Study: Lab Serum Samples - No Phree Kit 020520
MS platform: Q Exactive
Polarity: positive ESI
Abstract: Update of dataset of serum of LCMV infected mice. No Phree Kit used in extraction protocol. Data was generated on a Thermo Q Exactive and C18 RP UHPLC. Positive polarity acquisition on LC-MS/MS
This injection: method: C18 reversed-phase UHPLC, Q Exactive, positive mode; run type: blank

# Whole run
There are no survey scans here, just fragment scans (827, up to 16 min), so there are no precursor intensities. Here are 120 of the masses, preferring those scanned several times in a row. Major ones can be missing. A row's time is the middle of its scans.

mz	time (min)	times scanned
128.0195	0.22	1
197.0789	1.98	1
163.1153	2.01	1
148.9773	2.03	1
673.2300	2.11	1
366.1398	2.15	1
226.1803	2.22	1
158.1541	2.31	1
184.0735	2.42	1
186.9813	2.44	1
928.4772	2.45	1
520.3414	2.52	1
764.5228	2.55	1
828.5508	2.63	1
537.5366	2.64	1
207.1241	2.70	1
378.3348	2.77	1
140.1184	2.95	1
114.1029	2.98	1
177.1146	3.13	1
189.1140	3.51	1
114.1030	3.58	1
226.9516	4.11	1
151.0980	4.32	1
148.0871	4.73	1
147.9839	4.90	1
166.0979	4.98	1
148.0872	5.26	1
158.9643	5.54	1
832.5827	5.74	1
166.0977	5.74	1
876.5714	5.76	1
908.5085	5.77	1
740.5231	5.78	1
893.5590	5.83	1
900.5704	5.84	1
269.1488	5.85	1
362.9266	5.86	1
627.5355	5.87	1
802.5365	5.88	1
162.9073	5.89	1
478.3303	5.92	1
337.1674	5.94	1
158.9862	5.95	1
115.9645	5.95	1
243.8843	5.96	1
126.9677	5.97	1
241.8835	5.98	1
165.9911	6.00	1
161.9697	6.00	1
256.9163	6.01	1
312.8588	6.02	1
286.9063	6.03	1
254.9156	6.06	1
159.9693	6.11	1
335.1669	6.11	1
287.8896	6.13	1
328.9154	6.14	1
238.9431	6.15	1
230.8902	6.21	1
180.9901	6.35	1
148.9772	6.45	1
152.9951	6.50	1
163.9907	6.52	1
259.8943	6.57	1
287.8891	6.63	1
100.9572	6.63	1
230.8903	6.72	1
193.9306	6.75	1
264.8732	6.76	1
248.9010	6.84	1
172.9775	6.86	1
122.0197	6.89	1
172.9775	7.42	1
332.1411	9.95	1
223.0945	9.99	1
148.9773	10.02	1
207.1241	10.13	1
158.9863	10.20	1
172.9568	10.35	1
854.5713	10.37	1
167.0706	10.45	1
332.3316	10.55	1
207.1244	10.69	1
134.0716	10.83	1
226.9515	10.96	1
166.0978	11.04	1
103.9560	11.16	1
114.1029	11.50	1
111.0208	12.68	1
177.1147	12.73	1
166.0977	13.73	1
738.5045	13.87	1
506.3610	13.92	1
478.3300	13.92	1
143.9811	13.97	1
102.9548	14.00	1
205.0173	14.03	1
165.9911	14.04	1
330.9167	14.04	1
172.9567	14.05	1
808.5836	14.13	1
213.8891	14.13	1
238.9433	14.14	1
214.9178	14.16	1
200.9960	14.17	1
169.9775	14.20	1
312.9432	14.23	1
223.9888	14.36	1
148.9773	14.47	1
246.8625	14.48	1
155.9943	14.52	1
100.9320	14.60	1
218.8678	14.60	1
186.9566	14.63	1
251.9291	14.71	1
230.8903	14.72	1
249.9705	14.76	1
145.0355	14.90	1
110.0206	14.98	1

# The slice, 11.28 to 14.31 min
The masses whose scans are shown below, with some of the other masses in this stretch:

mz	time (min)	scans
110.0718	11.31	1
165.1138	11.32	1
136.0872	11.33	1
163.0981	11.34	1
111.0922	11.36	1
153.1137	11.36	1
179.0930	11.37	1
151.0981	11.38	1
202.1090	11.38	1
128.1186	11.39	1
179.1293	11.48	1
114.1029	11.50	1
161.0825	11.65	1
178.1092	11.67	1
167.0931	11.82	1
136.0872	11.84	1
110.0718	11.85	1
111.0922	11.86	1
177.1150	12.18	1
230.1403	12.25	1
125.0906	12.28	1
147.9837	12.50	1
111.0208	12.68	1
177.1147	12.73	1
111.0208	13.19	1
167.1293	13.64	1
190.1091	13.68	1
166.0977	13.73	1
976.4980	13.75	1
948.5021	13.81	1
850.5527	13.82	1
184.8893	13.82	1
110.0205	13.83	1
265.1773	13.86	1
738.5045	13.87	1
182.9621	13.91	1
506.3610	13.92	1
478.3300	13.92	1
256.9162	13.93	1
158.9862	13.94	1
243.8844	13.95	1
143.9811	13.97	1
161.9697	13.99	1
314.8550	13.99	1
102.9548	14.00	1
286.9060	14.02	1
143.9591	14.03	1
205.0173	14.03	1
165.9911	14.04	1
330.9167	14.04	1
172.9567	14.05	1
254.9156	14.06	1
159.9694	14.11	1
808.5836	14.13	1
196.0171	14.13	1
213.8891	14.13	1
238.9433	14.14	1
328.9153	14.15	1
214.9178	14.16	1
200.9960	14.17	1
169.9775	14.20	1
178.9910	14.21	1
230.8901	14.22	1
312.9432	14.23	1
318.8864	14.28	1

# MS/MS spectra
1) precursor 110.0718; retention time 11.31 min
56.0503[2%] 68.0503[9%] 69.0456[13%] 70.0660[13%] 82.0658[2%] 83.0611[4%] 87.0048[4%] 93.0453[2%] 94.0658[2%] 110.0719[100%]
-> The ion is C5H8N3+. Estimated probability 1.00.
Annotated peaks:
  56.0503 = C3H6N+ (C2H2N2 lost)
  68.0503 = C4H6N+ (CH2N2 lost)
  69.0456 = C3H5N2+ (C2H3N lost)
  70.0660 = C4H8N+ (CN2 lost)
  83.0611 = C4H7N2+ (HCN lost)
  93.0453 = C5H5N2+ (NH3 lost)
  110.0719 = C5H8N3+ (precursor)

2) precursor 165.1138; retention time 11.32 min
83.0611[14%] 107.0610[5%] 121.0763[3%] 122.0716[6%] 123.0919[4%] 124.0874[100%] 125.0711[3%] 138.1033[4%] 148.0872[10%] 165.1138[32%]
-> The ion is C8H13N4+. Estimated probability 1.00.
Annotated peaks:
  83.0611 = C4H7N2+ (C4H6N2 lost)
  107.0610 = C6H7N2+ (C2H6N2 lost)
  122.0716 = C6H8N3+ (C2H5N lost)
  124.0874 = C6H10N3+ (C2H3N lost)
  148.0872 = C8H10N3+ (NH3 lost)
  165.1138 = C8H13N4+ (precursor)

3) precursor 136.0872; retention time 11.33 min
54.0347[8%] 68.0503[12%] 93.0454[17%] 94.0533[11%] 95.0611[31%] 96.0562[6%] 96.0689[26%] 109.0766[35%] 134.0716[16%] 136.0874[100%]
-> The ion is C7H10N3+. Estimated probability 1.00.
Annotated peaks:
  54.0347 = C3H4N+ (C4H6N2 lost)
  68.0503 = C4H6N+ (C3H4N2 lost)
  93.0454 = C5H5N2+ (C2H5N lost)
  94.0533 = C5H6N2+•
  95.0611 = C5H7N2+ (C2H3N lost)
  96.0562 = C4H6N3+ (C3H4 lost)
  109.0766 = C6H9N2+ (HCN lost)
  136.0874 = C7H10N3+ (precursor)

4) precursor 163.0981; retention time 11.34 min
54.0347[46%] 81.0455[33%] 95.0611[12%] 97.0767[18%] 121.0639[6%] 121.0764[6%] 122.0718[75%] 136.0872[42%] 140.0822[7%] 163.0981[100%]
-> The ion is C8H11N4+. Estimated probability 1.00.
Annotated peaks:
  54.0347 = C3H4N+ (C5H7N3 lost)
  81.0455 = C4H5N2+ (C4H6N2 lost)
  95.0611 = C5H7N2+ (C3H4N2 lost)
  97.0767 = C5H9N2+ (C3H2N2 lost)
  121.0764 = C7H9N2+ (CH2N2 lost)
  122.0718 = C6H8N3+ (C2H3N lost)
  136.0872 = C7H10N3+ (HCN lost)
  163.0981 = C8H11N4+ (precursor)

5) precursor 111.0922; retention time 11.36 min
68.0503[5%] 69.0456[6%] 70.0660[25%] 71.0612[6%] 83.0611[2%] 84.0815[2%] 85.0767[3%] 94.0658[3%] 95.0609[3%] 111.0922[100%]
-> The ion is C6H11N2+. Estimated probability 1.00.
Annotated peaks:
  68.0503 = C4H6N+ (C2H5N lost)
  69.0456 = C3H5N2+ (C3H6 lost)
  70.0660 = C4H8N+ (C2H3N lost)
  71.0612 = C3H7N2+ (C3H4 lost)
  83.0611 = C4H7N2+ (C2H4 lost)
  84.0815 = C5H10N+ (HCN lost)
  85.0767 = C4H9N2+ (C2H2 lost)
  94.0658 = C6H8N+ (NH3 lost)
  95.0609 = C5H7N2+ (CH4 lost)
  111.0922 = C6H11N2+ (precursor)

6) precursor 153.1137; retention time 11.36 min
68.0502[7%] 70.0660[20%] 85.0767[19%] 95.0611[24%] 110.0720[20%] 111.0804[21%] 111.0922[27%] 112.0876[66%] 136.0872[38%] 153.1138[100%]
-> The ion is C7H13N4+. Estimated probability 1.00.
Annotated peaks:
  68.0502 = C4H6N+ (C3H7N3 lost)
  70.0660 = C4H8N+ (C3H5N3 lost)
  85.0767 = C4H9N2+ (C3H4N2 lost)
  95.0611 = C5H7N2+ (C2H6N2 lost)
  110.0720 = C5H8N3+ (C2H5N lost)
  111.0922 = C6H11N2+ (CH2N2 lost)
  112.0876 = C5H10N3+ (C2H3N lost)
  136.0872 = C7H10N3+ (NH3 lost)
  153.1138 = C7H13N4+ (precursor)

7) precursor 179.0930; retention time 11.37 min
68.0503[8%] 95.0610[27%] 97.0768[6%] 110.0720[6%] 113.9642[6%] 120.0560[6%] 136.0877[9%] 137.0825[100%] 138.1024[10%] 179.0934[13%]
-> The ion is C8H11N4O+. Estimated probability 0.96.
Annotated peaks:
  68.0503 = C4H6N+ (C4H5N3O lost)
  95.0610 = C5H7N2+ (C3H4N2O lost)
  97.0768 = C5H9N2+ (C3H2N2O lost)
  110.0720 = C5H8N3+ (C3H3NO lost)
  120.0560 = C6H6N3+ (C2H5NO lost)
  136.0877 = C7H10N3+ (HNCO lost)
  137.0825 = C6H9N4+ (C2H2O lost)
  179.0934 = C8H11N4O+ (precursor)

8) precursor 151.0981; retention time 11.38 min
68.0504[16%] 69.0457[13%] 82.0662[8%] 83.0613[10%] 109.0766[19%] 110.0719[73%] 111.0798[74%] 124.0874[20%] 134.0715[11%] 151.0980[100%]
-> The ion is C7H11N4+. Estimated probability 0.99.
Annotated peaks:
  68.0504 = C4H6N+ (C3H5N3 lost)
  69.0457 = C3H5N2+ (C4H6N2 lost)
  82.0662 = C5H8N+ (C2H3N3 lost)
  83.0613 = C4H7N2+ (C3H4N2 lost)
  109.0766 = C6H9N2+ (CH2N2 lost)
  110.0719 = C5H8N3+ (C2H3N lost)
  124.0874 = C6H10N3+ (HCN lost)
  134.0715 = C7H8N3+ (NH3 lost)
  151.0980 = C7H11N4+ (precursor)

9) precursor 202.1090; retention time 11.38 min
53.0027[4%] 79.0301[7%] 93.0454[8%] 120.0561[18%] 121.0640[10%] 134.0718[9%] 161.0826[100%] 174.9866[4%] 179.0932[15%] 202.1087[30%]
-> The ion is C10H12N5+. Estimated probability 0.99.
Annotated peaks:
  79.0301 = C4H3N2+ (C6H9N3 lost)
  93.0454 = C5H5N2+ (C5H7N3 lost)
  120.0561 = C6H6N3+ (C4H6N2 lost)
  134.0718 = C7H8N3+ (C3H4N2 lost)
  161.0826 = C8H9N4+ (C2H3N lost)
  202.1087 = C10H12N5+ (precursor)

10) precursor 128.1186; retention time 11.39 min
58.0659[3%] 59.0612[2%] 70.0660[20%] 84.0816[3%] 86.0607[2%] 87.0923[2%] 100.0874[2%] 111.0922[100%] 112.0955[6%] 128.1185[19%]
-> The ion is C6H14N3+. Estimated probability 1.00.
Structure candidates for C6H13N3 [M+H]+, most likely first:
  0.06 (2-methyl-1,4,5,6-tetrahydropyrimidin-6-yl)methanamine, CC1=NCCC(CN)N1
  0.06 3-(3-aminopropylamino)propanenitrile, N#CCCNCCCN
  0.88 none of these
Annotated peaks:
  70.0660 = C4H8N+ (C2H6N2 lost)
  111.0922 = C6H11N2+ (NH3 lost)
  128.1185 = C6H14N3+ (precursor)

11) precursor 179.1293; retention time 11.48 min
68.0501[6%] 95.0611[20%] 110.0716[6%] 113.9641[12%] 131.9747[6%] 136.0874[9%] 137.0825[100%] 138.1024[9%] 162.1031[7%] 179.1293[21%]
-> The ion is C9H15N4+. Estimated probability 1.00.
Annotated peaks:
  68.0501 = C4H6N+ (C5H9N3 lost)
  95.0611 = C5H7N2+ (C4H8N2 lost)
  110.0716 = C5H8N3+ (C4H7N lost)
  136.0874 = C7H10N3+ (C2H5N lost)
  137.0825 = C6H9N4+ (C3H6 lost)
  138.1024 = C7H12N3+ (C2H3N lost)
  162.1031 = C9H12N3+ (NH3 lost)
  179.1293 = C9H15N4+ (precursor)

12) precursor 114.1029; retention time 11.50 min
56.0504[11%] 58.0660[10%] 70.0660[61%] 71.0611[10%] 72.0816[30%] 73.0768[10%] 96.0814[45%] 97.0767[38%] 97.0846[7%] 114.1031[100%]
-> The ion is C5H12N3+. Estimated probability 1.00.
Annotated peaks:
  56.0504 = C3H6N+ (C2H6N2 lost)
  58.0660 = C3H8N+ (C2H4N2 lost)
  70.0660 = C4H8N+ (CH4N2 lost)
  71.0611 = C3H7N2+ (C2H5N lost)
  72.0816 = C4H10N+ (CH2N2 lost)
  73.0768 = C3H9N2+ (C2H3N lost)
  97.0767 = C5H9N2+ (NH3 lost)
  114.1031 = C5H12N3+ (precursor)

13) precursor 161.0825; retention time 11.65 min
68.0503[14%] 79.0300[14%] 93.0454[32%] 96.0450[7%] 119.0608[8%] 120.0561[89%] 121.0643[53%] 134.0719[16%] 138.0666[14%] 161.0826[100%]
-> The ion is C8H9N4+. Estimated probability 1.00.
Annotated peaks:
  68.0503 = C4H6N+ (C4H3N3 lost)
  79.0300 = C4H3N2+ (C4H6N2 lost)
  93.0454 = C5H5N2+ (C3H4N2 lost)
  119.0608 = C7H7N2+ (CH2N2 lost)
  120.0561 = C6H6N3+ (C2H3N lost)
  121.0643 = C6H7N3+•
  134.0719 = C7H8N3+ (HCN lost)
  161.0826 = C8H9N4+ (precursor)

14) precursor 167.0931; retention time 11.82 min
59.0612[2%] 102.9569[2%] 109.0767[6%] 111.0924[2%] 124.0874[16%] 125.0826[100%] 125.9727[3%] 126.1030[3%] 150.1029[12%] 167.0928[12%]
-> Likely formula C7H10N4O ([M+H]+, ion C7H11N4O+). Estimated probability 0.95. Likely class: Organonitrogen compounds.
Structure candidates for C7H10N4O [M+H]+, most likely first:
  0.06 CC(=O)Nc1nc(C)nc(C)n1 (in silico)
  0.05 CC(=O)Nc1nnc(C)c(C)n1 (in silico)
  0.04 N-[6-(methylamino)pyrimidin-4-yl]acetamide, CNc1cc(NC(C)=O)ncn1
  0.85 none of these
Annotated peaks:
  109.0767 = C6H9N2+ (CH2N2O lost)
  124.0874 = C6H10N3+ (HNCO lost)
  125.0826 = C5H9N4+ (C2H2O lost)
  167.0928 = C7H11N4O+ (precursor)

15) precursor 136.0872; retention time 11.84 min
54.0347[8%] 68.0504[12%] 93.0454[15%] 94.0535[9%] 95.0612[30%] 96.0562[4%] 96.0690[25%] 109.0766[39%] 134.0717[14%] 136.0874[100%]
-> The ion is C7H10N3+. Estimated probability 1.00.
Annotated peaks:
  54.0347 = C3H4N+ (C4H6N2 lost)
  68.0504 = C4H6N+ (C3H4N2 lost)
  93.0454 = C5H5N2+ (C2H5N lost)
  94.0535 = C5H6N2+•
  95.0612 = C5H7N2+ (C2H3N lost)
  96.0562 = C4H6N3+ (C3H4 lost)
  109.0766 = C6H9N2+ (HCN lost)
  136.0874 = C7H10N3+ (precursor)

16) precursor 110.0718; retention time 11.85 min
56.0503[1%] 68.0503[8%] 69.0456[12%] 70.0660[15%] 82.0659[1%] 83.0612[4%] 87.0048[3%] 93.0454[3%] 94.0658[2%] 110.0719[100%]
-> The ion is C5H8N3+. Estimated probability 1.00.
Annotated peaks:
  56.0503 = C3H6N+ (C2H2N2 lost)
  68.0503 = C4H6N+ (CH2N2 lost)
  69.0456 = C3H5N2+ (C2H3N lost)
  70.0660 = C4H8N+ (CN2 lost)
  83.0612 = C4H7N2+ (HCN lost)
  93.0454 = C5H5N2+ (NH3 lost)
  110.0719 = C5H8N3+ (precursor)

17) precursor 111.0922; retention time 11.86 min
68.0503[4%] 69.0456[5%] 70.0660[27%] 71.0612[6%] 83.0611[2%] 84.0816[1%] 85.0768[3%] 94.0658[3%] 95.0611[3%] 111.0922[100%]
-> The ion is C6H11N2+. Estimated probability 1.00.
Annotated peaks:
  68.0503 = C4H6N+ (C2H5N lost)
  69.0456 = C3H5N2+ (C3H6 lost)
  70.0660 = C4H8N+ (C2H3N lost)
  71.0612 = C3H7N2+ (C3H4 lost)
  83.0611 = C4H7N2+ (C2H4 lost)
  84.0816 = C5H10N+ (HCN lost)
  85.0768 = C4H9N2+ (C2H2 lost)
  94.0658 = C6H8N+ (NH3 lost)
  95.0611 = C5H7N2+ (CH4 lost)
  111.0922 = C6H11N2+ (precursor)

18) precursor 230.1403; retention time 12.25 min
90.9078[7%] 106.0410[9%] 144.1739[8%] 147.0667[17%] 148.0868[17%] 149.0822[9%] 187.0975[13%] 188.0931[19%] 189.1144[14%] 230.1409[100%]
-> Tentative composition C12H16N5+. Another ion of the same compound would help confirm this. Estimated probability 0.86.
Annotated peaks:
  106.0410 = C5H4N3+ (C7H12N2 lost)
  147.0667 = C7H7N4+ (C5H9N lost)
  149.0822 = C7H9N4+ (C5H7N lost)
  189.1144 = C10H13N4+ (C2H3N lost)
  230.1409 = C12H16N5+ (precursor)

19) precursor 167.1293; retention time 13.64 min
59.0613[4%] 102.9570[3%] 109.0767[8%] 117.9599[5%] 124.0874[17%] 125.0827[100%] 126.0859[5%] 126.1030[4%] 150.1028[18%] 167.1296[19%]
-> Likely formula C8H14N4 ([M+H]+, ion C8H15N4+). Estimated probability 0.86.
Annotated peaks:
  59.0613 = C2H7N2+ (C6H8N2 lost)
  109.0767 = C6H9N2+ (C2H6N2 lost)
  124.0874 = C6H10N3+ (C2H5N lost)
  125.0827 = C5H9N4+ (C3H6 lost)
  150.1028 = C8H12N3+ (NH3 lost)
  167.1296 = C8H15N4+ (precursor)

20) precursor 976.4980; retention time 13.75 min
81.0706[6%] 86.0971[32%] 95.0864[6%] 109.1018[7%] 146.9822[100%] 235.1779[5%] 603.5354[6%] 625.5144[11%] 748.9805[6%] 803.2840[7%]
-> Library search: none. No confident formula. Low-mass fragments fit 109.1018 C8H13+, 95.0864 C7H11+, 86.0971 C5H12N+, 81.0706 C6H9+. Commonly read as 86.0971 (leucine or isoleucine immonium), though other structures fit.

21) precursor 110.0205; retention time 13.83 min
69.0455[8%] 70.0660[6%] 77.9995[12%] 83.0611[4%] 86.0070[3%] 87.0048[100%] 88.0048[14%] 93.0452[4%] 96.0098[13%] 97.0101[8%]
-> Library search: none. No confident formula.

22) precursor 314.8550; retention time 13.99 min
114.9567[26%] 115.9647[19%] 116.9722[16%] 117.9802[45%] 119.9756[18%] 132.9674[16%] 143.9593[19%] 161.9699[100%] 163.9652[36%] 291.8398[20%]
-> Reads as inorganic or metal-containing ion. Estimated probability 0.80.

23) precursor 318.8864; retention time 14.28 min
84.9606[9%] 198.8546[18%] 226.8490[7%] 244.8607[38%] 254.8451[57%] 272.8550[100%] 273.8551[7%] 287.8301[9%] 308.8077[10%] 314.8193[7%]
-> Reads as inorganic or metal-containing ion. Estimated probability 0.80.

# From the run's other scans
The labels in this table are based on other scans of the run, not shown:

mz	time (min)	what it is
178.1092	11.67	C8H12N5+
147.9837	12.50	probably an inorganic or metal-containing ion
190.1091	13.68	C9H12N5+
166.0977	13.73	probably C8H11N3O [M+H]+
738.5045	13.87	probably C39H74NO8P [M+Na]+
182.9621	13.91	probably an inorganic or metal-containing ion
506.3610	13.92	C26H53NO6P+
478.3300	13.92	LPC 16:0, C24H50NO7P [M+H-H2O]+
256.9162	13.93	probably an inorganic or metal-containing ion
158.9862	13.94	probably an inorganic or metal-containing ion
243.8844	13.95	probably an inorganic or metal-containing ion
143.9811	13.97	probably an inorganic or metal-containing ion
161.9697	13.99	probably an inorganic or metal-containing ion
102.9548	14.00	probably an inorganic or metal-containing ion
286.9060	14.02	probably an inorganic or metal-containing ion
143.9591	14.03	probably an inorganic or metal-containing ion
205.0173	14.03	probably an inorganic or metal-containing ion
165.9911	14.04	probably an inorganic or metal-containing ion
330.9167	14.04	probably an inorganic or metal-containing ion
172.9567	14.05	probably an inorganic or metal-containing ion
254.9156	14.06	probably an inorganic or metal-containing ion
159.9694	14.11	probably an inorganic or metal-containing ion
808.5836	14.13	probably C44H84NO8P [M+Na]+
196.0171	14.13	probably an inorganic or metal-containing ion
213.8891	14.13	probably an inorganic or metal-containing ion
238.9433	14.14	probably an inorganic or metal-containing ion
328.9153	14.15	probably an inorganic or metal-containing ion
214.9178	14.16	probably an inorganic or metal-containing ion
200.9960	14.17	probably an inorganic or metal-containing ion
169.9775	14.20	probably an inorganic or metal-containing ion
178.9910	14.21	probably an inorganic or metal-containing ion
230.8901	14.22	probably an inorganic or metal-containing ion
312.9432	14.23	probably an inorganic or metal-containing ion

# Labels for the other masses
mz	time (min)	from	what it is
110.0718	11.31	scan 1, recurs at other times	C5H8N3+ (perhaps background, or a peak's tail)
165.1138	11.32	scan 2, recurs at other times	C8H13N4+ (perhaps background, or a peak's tail)
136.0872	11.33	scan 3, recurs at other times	C7H10N3+ (perhaps background, or a peak's tail)
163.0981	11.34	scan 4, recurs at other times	C8H11N4+ (perhaps background, or a peak's tail)
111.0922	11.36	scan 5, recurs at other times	C6H11N2+ (perhaps background, or a peak's tail)
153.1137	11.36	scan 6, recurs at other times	C7H13N4+ (perhaps background, or a peak's tail)
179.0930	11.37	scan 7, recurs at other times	C8H11N4O+ (perhaps background, or a peak's tail)
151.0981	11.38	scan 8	C7H11N4+
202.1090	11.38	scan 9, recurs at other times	C10H12N5+ (perhaps background, or a peak's tail)
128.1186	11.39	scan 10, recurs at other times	C6H14N3+ (perhaps background, or a peak's tail)
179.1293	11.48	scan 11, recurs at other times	C9H15N4+ (perhaps background, or a peak's tail)
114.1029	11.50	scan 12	C5H12N3+
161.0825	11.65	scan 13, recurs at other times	C8H9N4+ (perhaps background, or a peak's tail)
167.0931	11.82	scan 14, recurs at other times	probably C7H10N4O [M+H]+ (perhaps background, or a peak's tail)
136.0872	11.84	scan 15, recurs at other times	C7H10N3+ (perhaps background, or a peak's tail)
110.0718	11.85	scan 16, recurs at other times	C5H8N3+ (perhaps background, or a peak's tail)
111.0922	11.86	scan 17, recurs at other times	C6H11N2+ (perhaps background, or a peak's tail)
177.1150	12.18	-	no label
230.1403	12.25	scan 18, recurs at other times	tentatively C12H16N5+ (perhaps background, or a peak's tail)
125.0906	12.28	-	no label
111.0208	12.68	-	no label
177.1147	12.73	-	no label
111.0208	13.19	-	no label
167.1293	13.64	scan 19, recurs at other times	probably C8H14N4 [M+H]+ (perhaps background, or a peak's tail)
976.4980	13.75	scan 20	no label
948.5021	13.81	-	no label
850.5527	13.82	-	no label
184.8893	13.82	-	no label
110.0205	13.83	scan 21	no label
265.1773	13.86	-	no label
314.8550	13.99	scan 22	probably an inorganic or metal-containing ion
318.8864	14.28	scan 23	probably an inorganic or metal-containing ion